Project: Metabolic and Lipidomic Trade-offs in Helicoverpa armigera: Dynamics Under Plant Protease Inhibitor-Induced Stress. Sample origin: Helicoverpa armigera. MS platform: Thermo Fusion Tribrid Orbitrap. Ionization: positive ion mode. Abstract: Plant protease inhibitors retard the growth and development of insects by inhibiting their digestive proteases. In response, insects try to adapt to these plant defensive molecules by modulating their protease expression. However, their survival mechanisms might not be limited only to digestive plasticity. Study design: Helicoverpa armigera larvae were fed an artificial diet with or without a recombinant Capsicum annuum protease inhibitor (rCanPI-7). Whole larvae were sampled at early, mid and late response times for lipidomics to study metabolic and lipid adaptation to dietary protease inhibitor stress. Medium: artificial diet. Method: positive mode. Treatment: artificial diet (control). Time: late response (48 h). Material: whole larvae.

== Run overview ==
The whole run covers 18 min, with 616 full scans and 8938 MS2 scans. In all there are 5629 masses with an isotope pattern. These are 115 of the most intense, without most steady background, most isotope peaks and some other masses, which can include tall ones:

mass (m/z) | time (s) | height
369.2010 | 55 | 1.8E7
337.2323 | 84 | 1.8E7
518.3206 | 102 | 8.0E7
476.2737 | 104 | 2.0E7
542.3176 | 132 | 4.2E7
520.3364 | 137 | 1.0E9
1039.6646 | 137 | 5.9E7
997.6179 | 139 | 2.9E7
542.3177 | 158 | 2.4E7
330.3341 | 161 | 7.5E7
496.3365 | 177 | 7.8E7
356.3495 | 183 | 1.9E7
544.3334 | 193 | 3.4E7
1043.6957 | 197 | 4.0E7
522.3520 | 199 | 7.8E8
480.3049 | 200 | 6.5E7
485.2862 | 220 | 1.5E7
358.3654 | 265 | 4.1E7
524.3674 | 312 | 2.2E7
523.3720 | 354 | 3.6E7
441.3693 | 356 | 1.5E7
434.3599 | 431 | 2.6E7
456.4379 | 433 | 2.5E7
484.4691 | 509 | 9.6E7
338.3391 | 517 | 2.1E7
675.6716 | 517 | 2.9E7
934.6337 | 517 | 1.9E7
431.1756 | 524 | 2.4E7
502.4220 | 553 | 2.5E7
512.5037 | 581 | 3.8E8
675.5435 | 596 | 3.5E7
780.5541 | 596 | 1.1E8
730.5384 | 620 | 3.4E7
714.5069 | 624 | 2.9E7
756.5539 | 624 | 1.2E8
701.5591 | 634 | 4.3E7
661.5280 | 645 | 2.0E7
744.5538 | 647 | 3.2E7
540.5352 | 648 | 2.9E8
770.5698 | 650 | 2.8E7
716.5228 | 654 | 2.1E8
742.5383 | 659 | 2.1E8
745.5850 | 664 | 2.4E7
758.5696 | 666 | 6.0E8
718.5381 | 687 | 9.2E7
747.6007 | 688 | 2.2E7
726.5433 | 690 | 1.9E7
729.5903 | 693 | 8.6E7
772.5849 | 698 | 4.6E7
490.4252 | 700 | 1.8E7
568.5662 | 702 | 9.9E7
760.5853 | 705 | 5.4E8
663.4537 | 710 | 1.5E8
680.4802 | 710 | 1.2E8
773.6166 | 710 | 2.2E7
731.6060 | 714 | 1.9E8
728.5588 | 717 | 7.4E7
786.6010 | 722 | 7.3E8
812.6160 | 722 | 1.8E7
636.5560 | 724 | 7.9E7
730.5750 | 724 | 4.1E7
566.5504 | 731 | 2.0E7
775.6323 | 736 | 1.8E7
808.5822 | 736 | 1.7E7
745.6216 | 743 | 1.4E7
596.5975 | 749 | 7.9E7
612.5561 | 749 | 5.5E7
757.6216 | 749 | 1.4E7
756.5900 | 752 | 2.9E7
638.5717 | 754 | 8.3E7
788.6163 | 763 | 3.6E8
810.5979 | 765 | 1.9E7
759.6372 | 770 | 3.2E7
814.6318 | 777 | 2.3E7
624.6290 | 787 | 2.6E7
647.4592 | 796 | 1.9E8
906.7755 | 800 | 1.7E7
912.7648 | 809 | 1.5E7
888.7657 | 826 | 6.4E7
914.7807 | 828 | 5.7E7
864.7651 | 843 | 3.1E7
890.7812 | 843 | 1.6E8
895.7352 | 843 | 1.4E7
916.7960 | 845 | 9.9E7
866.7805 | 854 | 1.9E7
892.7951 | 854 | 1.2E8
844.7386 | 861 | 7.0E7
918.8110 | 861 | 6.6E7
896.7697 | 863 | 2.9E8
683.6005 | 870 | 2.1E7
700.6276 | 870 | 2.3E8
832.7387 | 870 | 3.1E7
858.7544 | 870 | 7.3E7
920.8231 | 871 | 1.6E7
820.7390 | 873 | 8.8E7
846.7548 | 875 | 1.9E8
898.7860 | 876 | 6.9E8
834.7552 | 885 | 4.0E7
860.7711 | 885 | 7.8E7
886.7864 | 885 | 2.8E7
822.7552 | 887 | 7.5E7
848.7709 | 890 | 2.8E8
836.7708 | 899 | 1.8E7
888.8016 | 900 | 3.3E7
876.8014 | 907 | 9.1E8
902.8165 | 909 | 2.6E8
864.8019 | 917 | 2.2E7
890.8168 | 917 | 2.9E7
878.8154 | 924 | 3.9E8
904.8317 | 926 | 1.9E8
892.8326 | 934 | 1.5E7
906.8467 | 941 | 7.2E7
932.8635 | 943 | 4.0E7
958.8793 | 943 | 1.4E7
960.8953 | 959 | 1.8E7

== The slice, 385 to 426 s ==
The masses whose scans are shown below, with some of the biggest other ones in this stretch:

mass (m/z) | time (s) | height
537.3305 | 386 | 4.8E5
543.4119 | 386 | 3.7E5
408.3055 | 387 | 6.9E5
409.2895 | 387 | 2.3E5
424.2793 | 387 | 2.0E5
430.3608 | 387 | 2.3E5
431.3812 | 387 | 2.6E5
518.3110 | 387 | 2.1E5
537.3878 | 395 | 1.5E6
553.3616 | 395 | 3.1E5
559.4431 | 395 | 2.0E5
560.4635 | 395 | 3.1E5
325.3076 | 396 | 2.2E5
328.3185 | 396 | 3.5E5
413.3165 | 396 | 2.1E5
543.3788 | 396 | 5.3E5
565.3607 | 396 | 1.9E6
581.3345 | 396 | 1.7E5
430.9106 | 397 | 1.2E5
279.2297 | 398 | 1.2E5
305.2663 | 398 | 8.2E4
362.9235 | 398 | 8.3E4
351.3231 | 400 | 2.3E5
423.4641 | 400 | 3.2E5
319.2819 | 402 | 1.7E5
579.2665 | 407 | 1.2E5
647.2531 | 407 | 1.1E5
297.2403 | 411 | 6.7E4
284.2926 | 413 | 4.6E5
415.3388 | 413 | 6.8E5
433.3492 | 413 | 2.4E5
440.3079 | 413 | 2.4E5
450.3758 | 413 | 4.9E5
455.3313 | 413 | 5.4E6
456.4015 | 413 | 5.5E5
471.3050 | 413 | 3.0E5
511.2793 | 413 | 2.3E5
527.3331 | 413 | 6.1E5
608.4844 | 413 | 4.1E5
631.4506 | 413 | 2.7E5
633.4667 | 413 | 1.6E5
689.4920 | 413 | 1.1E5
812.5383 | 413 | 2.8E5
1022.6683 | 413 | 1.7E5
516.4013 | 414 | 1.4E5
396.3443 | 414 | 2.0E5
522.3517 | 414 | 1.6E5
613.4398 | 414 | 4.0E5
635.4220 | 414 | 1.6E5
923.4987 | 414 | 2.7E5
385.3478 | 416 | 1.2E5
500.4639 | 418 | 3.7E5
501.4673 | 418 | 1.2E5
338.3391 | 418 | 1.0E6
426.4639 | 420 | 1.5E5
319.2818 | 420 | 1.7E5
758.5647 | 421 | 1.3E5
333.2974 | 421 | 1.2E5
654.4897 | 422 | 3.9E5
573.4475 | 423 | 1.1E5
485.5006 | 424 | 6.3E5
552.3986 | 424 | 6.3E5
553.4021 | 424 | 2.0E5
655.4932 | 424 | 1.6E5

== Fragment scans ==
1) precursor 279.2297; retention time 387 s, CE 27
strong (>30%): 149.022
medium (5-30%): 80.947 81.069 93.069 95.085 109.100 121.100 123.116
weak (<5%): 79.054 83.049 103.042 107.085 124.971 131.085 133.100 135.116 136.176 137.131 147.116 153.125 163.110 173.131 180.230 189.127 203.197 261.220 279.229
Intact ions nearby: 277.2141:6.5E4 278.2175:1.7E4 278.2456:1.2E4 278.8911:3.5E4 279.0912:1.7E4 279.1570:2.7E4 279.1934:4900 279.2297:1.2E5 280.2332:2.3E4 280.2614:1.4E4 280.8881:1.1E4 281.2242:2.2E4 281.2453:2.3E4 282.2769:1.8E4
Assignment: Ion formula C18H31O2+; adduct and structure open. Much of the strong signal is not assigned to this ion.

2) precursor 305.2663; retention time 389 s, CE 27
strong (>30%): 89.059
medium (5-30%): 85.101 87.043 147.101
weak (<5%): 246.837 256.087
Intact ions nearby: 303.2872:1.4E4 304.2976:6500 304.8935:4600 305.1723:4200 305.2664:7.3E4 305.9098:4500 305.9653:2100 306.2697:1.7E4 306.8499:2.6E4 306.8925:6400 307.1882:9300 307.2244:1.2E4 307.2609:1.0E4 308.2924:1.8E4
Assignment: Likely formula C17H36O4 ([M+H]+, ion C17H37O4+). A better scan would help confirm this.
Annotated peaks:
  85.101 = C6H13+
  87.043 = C4H7O2+
  147.101 = C7H15O3+
Candidates for C17H36O4 [M+H]+, with the chance of each:
  CCCCCCCCCCOCCOCCOCC(C)O (in silico) 0.14
  other 0.86

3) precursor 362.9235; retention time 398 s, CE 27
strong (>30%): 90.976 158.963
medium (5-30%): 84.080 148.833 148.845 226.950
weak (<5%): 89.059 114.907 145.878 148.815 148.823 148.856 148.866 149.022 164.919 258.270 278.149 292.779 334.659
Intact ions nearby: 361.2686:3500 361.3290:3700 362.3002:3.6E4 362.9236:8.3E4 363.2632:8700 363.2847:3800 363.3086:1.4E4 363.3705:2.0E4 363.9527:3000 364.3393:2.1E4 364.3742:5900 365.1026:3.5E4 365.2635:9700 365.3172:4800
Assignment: Likely salt cluster ion.

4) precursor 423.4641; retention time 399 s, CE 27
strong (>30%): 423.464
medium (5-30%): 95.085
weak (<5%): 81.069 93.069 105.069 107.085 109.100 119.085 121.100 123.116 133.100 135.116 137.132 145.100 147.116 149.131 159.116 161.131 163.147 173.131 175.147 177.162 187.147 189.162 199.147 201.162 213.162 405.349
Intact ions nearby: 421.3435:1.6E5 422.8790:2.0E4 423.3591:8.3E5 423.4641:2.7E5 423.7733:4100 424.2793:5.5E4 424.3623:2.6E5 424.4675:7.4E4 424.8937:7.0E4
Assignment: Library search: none. Ranked ion formulas (unconfirmed): C28H59N2+, score 0.21. Fragments with one fitting formula: 173.131 C13H17+, 163.147 C12H19+, 161.131 C12H17+, 159.116 C12H15+, 149.131 C11H17+, 147.116 C11H15+, 145.100 C11H13+, 137.132 C10H17+, 135.116 C10H15+, 133.100 C10H13+, 123.116 C9H15+, 121.100 C9H13+, 119.085 C9H11+, 109.100 C8H13+, 107.085 C8H11+, 105.069 C8H9+, 95.085 C7H11+, 93.069 C7H9+, 81.069 C6H9+. The spectrum may be mixed.

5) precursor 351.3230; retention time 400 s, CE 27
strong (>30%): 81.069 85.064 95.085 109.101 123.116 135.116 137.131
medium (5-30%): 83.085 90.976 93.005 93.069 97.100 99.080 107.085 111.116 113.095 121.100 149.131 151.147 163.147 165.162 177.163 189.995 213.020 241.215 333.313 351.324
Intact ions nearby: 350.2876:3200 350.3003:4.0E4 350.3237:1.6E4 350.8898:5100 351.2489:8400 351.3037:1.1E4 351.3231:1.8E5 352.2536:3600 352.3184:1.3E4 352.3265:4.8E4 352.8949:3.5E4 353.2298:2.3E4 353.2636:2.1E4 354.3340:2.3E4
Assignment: Ion formula probably C23H43O2+.
Annotated peaks:
  81.069 = C6H9+
  83.085 = C6H11+
  85.064 = C5H9O+
  93.069 = C7H9+
  95.085 = C7H11+
  97.100 = C7H13+
  99.080 = C6H11O+
  107.085 = C8H11+
  109.101 = C8H13+
  111.116 = C8H15+
  113.095 = C7H13O+
  121.100 = C9H13+
  123.116 = C9H15+
  135.116 = C10H15+
  137.131 = C10H17+
  149.131 = C11H17+
  151.147 = C11H19+
  163.147 = C12H19+
  165.162 = C12H21+
  177.163 = C13H21+
  241.215 = C15H29O2+
  333.313 = C23H41O+ (loss of H2O)
  351.324 = C23H43O2+ precursor

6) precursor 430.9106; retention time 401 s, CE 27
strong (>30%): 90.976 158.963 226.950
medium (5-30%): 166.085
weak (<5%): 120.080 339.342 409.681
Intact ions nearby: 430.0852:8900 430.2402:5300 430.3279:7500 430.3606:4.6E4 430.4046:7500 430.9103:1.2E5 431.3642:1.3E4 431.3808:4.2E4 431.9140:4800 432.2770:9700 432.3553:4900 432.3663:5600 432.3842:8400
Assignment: Likely salt cluster ion.

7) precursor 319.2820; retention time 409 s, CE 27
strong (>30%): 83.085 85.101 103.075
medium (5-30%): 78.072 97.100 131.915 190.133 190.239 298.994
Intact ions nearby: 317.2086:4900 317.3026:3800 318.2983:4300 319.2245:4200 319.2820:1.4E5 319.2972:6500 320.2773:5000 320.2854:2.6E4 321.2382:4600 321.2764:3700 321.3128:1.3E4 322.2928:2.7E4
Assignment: Likely formula C18H38O4 ([M+H]+, ion C18H39O4+). Likely class: Organooxygen compounds.
Annotated peaks:
  83.085 = C6H11+
  85.101 = C6H13+
  97.100 = C7H13+
  103.075 = C5H11O2+
Candidates for C18H38O4 [M+H]+, with the chance of each:
  1-[2-[2-(2-methoxyethoxy)ethoxy]ethoxy]undecane, CCCCCCCCCCCOCCOCCOCCOC 0.11
  other 0.89

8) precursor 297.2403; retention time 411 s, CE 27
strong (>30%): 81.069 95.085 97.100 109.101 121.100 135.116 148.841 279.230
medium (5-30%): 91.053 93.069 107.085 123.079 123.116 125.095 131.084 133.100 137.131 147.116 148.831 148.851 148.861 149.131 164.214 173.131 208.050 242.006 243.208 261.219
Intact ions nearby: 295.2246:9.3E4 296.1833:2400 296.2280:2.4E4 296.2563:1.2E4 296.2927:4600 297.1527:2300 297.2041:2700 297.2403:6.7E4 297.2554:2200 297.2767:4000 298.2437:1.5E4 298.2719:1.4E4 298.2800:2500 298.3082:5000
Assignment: Ion formula C18H33O3+; adduct and structure open. Another ion of the same compound would help confirm this.
Annotated peaks:
  81.069 = C6H9+
  91.053 = C7H7+
  93.069 = C7H9+
  95.085 = C7H11+
  97.100 = C7H13+
  107.085 = C8H11+
  109.101 = C8H13+
  121.100 = C9H13+
  123.079 = C8H11O+
  123.116 = C9H15+
  125.095 = C8H13O+
  131.084 = C10H11+
  133.100 = C10H13+
  135.116 = C10H15+
  137.131 = C10H17+
  147.116 = C11H15+
  149.131 = C11H17+
  243.208 = C18H27+ (loss of 3 H2O)
  261.219 = C18H29O+ (loss of 2 H2O)
  279.230 = C18H31O2+ (loss of H2O)

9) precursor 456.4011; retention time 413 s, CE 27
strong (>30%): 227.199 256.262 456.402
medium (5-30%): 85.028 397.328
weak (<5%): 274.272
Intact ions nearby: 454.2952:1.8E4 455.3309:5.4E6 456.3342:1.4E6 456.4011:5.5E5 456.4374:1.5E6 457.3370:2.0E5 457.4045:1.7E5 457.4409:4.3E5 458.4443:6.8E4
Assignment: Ion formula C27H54NO4+; adduct and structure open.
Annotated peaks:
  85.028 = C4H5O2+
  227.199 = C14H27O2+
  256.262 = C16H34NO+
  397.328 = C24H45O4+ (loss of C3H9N)
  456.402 = C27H54NO4+ precursor

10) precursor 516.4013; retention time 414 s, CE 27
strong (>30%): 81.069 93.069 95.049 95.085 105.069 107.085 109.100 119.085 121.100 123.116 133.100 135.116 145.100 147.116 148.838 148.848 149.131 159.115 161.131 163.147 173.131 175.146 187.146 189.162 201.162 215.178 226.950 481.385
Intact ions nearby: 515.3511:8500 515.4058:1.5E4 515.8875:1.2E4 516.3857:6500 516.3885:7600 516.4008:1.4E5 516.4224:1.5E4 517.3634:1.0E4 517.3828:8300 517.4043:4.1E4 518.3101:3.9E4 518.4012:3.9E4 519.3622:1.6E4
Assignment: Ion formula C32H54NO4+; adduct and structure open.
Annotated peaks:
  81.069 = C6H9+
  93.069 = C7H9+
  95.049 = C6H7O+
  95.085 = C7H11+
  105.069 = C8H9+
  107.085 = C8H11+
  109.100 = C8H13+
  119.085 = C9H11+
  121.100 = C9H13+
  123.116 = C9H15+
  133.100 = C10H13+
  135.116 = C10H15+
  145.100 = C11H13+
  147.116 = C11H15+
  149.131 = C11H17+
  159.115 = C12H15+
  161.131 = C12H17+
  163.147 = C12H19+
  173.131 = C13H17+
  175.146 = C13H19+
  187.146 = C14H19+
  189.162 = C14H21+
  201.162 = C15H21+
  215.178 = C16H23+

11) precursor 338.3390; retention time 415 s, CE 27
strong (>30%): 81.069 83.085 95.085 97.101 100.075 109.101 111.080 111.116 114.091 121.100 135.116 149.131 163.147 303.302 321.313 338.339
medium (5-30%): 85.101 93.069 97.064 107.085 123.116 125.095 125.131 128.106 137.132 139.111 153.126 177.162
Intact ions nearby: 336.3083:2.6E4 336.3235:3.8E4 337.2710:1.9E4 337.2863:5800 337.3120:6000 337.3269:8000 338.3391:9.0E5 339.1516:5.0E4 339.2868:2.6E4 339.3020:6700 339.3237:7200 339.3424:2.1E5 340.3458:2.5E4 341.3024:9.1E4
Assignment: Ion formula C22H44NO+; adduct and structure open. Possibly formed in the source.
Annotated peaks:
  81.069 = C6H9+
  83.085 = C6H11+
  85.101 = C6H13+
  93.069 = C7H9+
  95.085 = C7H11+
  97.064 = C6H9O+
  97.101 = C7H13+
  100.075 = C5H10NO+
  107.085 = C8H11+
  109.101 = C8H13+
  111.080 = C7H11O+
  111.116 = C8H15+
  114.091 = C6H12NO+
  121.100 = C9H13+
  123.116 = C9H15+
  125.095 = C8H13O+
  125.131 = C9H17+
  128.106 = C7H14NO+
  135.116 = C10H15+
  137.132 = C10H17+
  139.111 = C9H15O+
  149.131 = C11H17+
  153.126 = C10H17O+
  163.147 = C12H19+
  177.162 = C13H21+
  303.302 = C22H39+ (loss of H2O + NH3)
  321.313 = C22H41O+ (loss of NH3)
  338.339 = C22H44NO+ precursor

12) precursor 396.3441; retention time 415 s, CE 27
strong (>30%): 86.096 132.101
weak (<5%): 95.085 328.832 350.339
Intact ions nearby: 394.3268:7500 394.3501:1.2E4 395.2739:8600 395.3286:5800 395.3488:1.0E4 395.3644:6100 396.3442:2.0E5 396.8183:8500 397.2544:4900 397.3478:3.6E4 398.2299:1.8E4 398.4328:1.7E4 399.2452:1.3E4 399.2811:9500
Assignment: Lipid FA 18:1 amide of leucine (C24H45NO3, [M+H]+), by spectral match. The chain is known only by its carbons and double bonds.
Annotated peaks:
  86.096 = C5H12N+
  95.085 = C7H11+
  132.101 = C6H14NO2+
  350.339 = C23H44NO+ (loss of CH2O2)

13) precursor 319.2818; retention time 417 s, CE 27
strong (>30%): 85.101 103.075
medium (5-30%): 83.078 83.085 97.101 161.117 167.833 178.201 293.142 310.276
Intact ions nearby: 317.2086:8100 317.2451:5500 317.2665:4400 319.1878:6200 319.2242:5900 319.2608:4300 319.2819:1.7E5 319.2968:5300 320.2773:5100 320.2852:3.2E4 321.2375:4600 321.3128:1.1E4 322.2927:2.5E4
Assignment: Likely formula C18H38O4 ([M+H]+, ion C18H39O4+). Likely class: Organooxygen compounds.
Annotated peaks:
  83.085 = C6H11+
  85.101 = C6H13+
  97.101 = C7H13+
  103.075 = C5H11O2+
  161.117 = C8H17O3+
Candidates for C18H38O4 [M+H]+, with the chance of each:
  1-[2-[2-(2-methoxyethoxy)ethoxy]ethoxy]undecane, CCCCCCCCCCCOCCOCCOCCOC 0.11
  other 0.89

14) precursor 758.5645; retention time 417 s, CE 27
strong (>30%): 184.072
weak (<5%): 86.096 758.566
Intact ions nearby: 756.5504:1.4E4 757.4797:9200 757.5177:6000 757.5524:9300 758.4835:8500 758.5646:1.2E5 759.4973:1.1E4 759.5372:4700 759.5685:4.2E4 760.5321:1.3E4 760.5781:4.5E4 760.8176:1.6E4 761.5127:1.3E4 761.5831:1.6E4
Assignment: [M+H]+ of PC 34:2, C42H80NO8P (rule-based lipid annotation). Only the total of carbons and double bonds is known.
Annotated peaks:
  184.072 = C5H15NO4P+
  758.566 = C42H81NO8P+ precursor

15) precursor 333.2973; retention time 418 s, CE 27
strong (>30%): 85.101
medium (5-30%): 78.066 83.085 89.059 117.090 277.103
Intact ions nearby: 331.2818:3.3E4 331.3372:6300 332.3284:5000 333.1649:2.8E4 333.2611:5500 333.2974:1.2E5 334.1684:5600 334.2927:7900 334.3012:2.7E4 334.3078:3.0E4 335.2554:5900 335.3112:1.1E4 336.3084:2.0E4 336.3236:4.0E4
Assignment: Likely formula C19H40O4 ([M+H]+, ion C19H41O4+).
Annotated peaks:
  83.085 = C6H11+
  85.101 = C6H13+
  117.090 = C6H13O2+
Candidates for C19H40O4 [M+H]+, with the chance of each:
  1-[1-(1-decoxypropan-2-yloxy)propan-2-yloxy]propan-2-ol, CCCCCCCCCCOCC(C)OCC(C)OCC(C)O 0.26
  2-[2-(2-tridecoxyethoxy)ethoxy]ethanol, CCCCCCCCCCCCCOCCOCCOCCO 0.11
  CC(CO)OCC(C)OCC(C)OC(C)(C)C(C)CC(C)(C)C 0.03
  other 0.60

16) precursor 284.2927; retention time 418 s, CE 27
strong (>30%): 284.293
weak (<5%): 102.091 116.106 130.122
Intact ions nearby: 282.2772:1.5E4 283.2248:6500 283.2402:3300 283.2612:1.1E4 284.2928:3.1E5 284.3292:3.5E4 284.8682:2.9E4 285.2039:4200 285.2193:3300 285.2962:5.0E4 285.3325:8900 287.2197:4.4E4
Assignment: Likely formula C18H37NO ([M+H]+, ion C18H38NO+). Likely class: Fatty Acyls.
Annotated peaks:
  102.091 = C5H12NO+
  116.106 = C6H14NO+
  130.122 = C7H16NO+
  284.293 = C18H38NO+ precursor
Candidates for C18H37NO [M+H]+, with the chance of each:
  N,N-dimethylhexadecanamide, CCCCCCCCCCCCCCCC(=O)N(C)C 0.12
  other 0.88

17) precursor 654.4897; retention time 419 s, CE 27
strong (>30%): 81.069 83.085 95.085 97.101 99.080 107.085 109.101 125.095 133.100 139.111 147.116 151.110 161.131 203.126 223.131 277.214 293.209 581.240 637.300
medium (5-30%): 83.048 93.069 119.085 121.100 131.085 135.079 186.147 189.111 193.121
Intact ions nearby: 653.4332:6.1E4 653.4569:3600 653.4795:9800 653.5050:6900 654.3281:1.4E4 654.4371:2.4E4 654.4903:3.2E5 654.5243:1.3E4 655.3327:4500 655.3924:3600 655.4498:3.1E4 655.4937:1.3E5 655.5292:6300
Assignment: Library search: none. No formula scored well. Fragments with one fitting formula: 133.100 C10H13+, 131.085 C10H11+, 121.100 C9H13+, 119.085 C9H11+, 109.101 C8H13+, 107.085 C8H11+, 97.101 C7H13+, 95.085 C7H11+, 93.069 C7H9+, 83.085 C6H11+, 81.069 C6H9+.

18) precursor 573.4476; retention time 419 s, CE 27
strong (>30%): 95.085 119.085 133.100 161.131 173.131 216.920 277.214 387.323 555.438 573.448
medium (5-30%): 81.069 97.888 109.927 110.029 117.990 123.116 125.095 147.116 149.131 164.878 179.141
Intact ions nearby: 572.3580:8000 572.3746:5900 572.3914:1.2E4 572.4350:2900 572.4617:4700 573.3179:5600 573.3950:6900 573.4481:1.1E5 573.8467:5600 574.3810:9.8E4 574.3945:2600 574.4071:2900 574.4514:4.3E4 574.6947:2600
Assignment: Ion formula probably C36H61O5+. A better scan would help confirm this.
Annotated peaks:
  81.069 = C6H9+
  95.085 = C7H11+
  119.085 = C9H11+
  123.116 = C9H15+
  125.095 = C8H13O+
  133.100 = C10H13+
  147.116 = C11H15+
  149.131 = C11H17+
  161.131 = C12H17+
  173.131 = C13H17+
  179.141 = C12H19O+
  277.214 = C18H29O2+
  387.323 = C26H43O2+
  555.438 = C36H59O4+ (loss of H2O)
  573.448 = C36H61O5+ precursor

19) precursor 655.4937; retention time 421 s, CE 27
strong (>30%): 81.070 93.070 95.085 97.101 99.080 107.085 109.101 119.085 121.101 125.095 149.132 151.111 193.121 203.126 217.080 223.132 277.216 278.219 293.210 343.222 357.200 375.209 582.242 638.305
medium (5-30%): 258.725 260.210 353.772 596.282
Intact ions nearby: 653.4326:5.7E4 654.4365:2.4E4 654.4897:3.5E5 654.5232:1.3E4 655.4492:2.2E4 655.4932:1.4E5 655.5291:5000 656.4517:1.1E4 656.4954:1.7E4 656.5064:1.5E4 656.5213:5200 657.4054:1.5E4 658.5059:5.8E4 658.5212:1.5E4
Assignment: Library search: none. No formula scored well. Fragments with one fitting formula: 149.132 C11H17+, 121.101 C9H13+, 119.085 C9H11+, 109.101 C8H13+, 107.085 C8H11+, 97.101 C7H13+, 95.085 C7H11+, 93.070 C7H9+, 81.070 C6H9+.

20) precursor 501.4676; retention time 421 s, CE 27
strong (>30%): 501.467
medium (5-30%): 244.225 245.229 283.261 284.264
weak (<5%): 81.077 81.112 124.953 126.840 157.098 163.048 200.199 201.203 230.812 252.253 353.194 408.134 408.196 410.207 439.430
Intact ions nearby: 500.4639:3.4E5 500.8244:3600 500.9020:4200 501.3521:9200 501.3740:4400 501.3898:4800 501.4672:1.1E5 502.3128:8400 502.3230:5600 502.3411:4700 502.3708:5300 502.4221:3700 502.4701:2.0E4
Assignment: Ion formula probably C30H62NO4+. The selected precursor is its M+1 isotope peak.

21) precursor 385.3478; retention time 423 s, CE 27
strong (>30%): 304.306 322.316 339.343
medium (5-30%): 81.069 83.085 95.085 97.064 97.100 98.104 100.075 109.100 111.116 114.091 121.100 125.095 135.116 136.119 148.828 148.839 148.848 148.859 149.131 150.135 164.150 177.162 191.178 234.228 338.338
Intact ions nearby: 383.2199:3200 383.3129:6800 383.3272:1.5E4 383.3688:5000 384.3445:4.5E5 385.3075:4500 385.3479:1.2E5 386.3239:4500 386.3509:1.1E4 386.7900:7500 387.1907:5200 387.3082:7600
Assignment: Ion formula C23H46NO3+; adduct and structure open. The selected precursor is its M+1 isotope peak.

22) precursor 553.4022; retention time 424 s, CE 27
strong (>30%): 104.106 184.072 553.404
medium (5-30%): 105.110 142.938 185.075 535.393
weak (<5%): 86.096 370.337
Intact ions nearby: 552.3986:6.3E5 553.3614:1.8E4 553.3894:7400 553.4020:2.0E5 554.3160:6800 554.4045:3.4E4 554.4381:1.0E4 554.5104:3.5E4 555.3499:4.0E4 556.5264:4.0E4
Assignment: Probably PC O-20:0, C28H58NO7P, as [M+H]+. The selected precursor is its M+1 isotope peak.

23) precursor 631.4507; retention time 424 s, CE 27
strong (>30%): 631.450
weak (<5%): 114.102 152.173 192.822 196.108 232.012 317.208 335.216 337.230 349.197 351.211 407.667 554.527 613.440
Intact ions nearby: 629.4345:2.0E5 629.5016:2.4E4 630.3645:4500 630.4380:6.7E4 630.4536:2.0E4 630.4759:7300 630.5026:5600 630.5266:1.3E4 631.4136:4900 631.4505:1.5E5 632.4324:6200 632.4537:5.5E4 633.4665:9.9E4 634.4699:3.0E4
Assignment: Ion formula probably C36H64NaO7+. Another ion of the same compound would help confirm this.
Annotated peaks:
  335.216 = C18H32NaO4+
  337.230 = C18H34NaO4+
  351.211 = C18H32NaO5+
  613.440 = C36H62NaO6+ (loss of H2O)
  631.450 = C36H64NaO7+ precursor

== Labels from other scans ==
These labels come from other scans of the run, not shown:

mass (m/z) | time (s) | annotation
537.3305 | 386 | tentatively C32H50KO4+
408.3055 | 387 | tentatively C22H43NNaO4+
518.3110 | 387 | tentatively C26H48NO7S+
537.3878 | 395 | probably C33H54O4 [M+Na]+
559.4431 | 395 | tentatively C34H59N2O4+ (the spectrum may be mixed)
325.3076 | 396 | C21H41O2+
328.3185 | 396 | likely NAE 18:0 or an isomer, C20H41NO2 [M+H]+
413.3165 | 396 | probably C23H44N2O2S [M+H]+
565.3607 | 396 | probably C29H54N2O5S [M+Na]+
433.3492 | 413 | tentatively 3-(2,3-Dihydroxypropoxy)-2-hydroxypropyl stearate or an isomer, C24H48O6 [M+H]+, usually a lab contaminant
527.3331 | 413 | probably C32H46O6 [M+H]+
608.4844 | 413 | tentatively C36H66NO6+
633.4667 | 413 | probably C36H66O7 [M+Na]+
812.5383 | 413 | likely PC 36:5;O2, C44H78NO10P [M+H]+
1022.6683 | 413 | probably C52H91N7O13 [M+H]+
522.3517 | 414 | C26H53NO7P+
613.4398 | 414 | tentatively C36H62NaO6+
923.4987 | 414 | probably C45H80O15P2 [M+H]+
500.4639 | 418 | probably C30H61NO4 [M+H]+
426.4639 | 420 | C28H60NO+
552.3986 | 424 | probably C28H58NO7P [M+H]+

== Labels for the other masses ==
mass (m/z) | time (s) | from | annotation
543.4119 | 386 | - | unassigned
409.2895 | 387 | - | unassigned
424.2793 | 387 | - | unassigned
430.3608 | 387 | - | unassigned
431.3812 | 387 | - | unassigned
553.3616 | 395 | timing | probably [M+K]+ of the molecule that gives 537.3878 (C33H54O4)
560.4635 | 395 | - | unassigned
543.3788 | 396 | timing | probably [M+H]+ of the molecule that gives 565.3607 (C29H54N2O5S)
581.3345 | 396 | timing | probably [M+K]+ of the molecule that gives 565.3607 (C29H54N2O5S)
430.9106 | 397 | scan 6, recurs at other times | probably a salt cluster ion (perhaps background, or a peak's tail)
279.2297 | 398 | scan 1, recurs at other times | probably C18H31O2+ (the spectrum may be mixed) (perhaps background, or a peak's tail)
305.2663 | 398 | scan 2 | probably C17H36O4 [M+H]+
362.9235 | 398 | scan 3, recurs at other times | probably a salt cluster ion (perhaps background, or a peak's tail)
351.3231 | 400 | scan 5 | tentatively C23H43O2+
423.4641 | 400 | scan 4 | unassigned
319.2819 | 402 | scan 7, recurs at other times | probably C18H38O4 [M+H]+ (perhaps background, or a peak's tail)
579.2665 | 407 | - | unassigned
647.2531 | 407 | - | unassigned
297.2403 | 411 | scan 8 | probably C18H33O3+
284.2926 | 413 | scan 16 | probably C18H37NO [M+H]+
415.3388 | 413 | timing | probably [M+H-H2O]+ of the molecule that gives 433.3492 (C24H48O6), usually a lab contaminant
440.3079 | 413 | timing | probably [M+2Na-H]+ of the molecule that gives 396.3443 (putatively FA 18:1 amide of leucine)
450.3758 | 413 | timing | probably [M+NH4]+ of the molecule that gives 433.3492 (C24H48O6), usually a lab contaminant
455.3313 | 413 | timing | probably [M+Na]+ of the molecule that gives 433.3492 (C24H48O6), usually a lab contaminant
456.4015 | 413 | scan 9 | C27H54NO4+
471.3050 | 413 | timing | probably [M+K]+ of the molecule that gives 433.3492 (C24H48O6), usually a lab contaminant
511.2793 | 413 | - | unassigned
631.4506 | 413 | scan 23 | tentatively C36H64NaO7+
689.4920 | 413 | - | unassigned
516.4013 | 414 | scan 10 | C32H54NO4+
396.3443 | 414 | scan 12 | putatively FA 18:1 amide of leucine, C24H45NO3 [M+H]+
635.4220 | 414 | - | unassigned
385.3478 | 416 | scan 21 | perhaps an isotope peak of C23H46NO3+
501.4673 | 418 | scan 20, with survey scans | probably an isotope peak of 500.4639
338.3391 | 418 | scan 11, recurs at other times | C22H44NO+ (perhaps background, or a peak's tail)
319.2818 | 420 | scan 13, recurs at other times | probably C18H38O4 [M+H]+ (perhaps background, or a peak's tail)
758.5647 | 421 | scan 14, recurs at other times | PC 34:2, C42H80NO8P [M+H]+ (perhaps background, or a peak's tail)
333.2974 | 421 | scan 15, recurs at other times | probably C19H40O4 [M+H]+ (perhaps background, or a peak's tail)
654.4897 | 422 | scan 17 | unassigned
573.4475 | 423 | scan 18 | tentatively C36H61O5+
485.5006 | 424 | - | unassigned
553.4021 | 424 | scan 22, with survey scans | probably an isotope peak of 552.3986
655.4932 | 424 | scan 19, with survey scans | probably an isotope peak of 654.4897

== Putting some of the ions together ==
- At 395 s, 2 masses probably come from one molecule, C33H54O4: 537.3878 [M+Na]+ and 553.3616 [M+K]+.
- At 396 s, 3 masses probably come from one molecule, C29H54N2O5S: 565.3607 [M+Na]+, 543.3788 [M+H]+ and 581.3345 [M+K]+.
- At 413 s, 5 masses probably come from one molecule, tentatively 3-(2,3-Dihydroxypropoxy)-2-hydroxypropyl stearate or an isomer (C24H48O6), usually a lab contaminant: 433.3492 [M+H]+, 455.3313 [M+Na]+, 450.3758 [M+NH4]+, 471.3050 [M+K]+ and 415.3388 [M+H-H2O]+.
- At 414 s, 2 masses probably come from one molecule, putatively FA 18:1 amide of leucine (C24H45NO3): 396.3443 [M+H]+ and 440.3079 [M+2Na-H]+.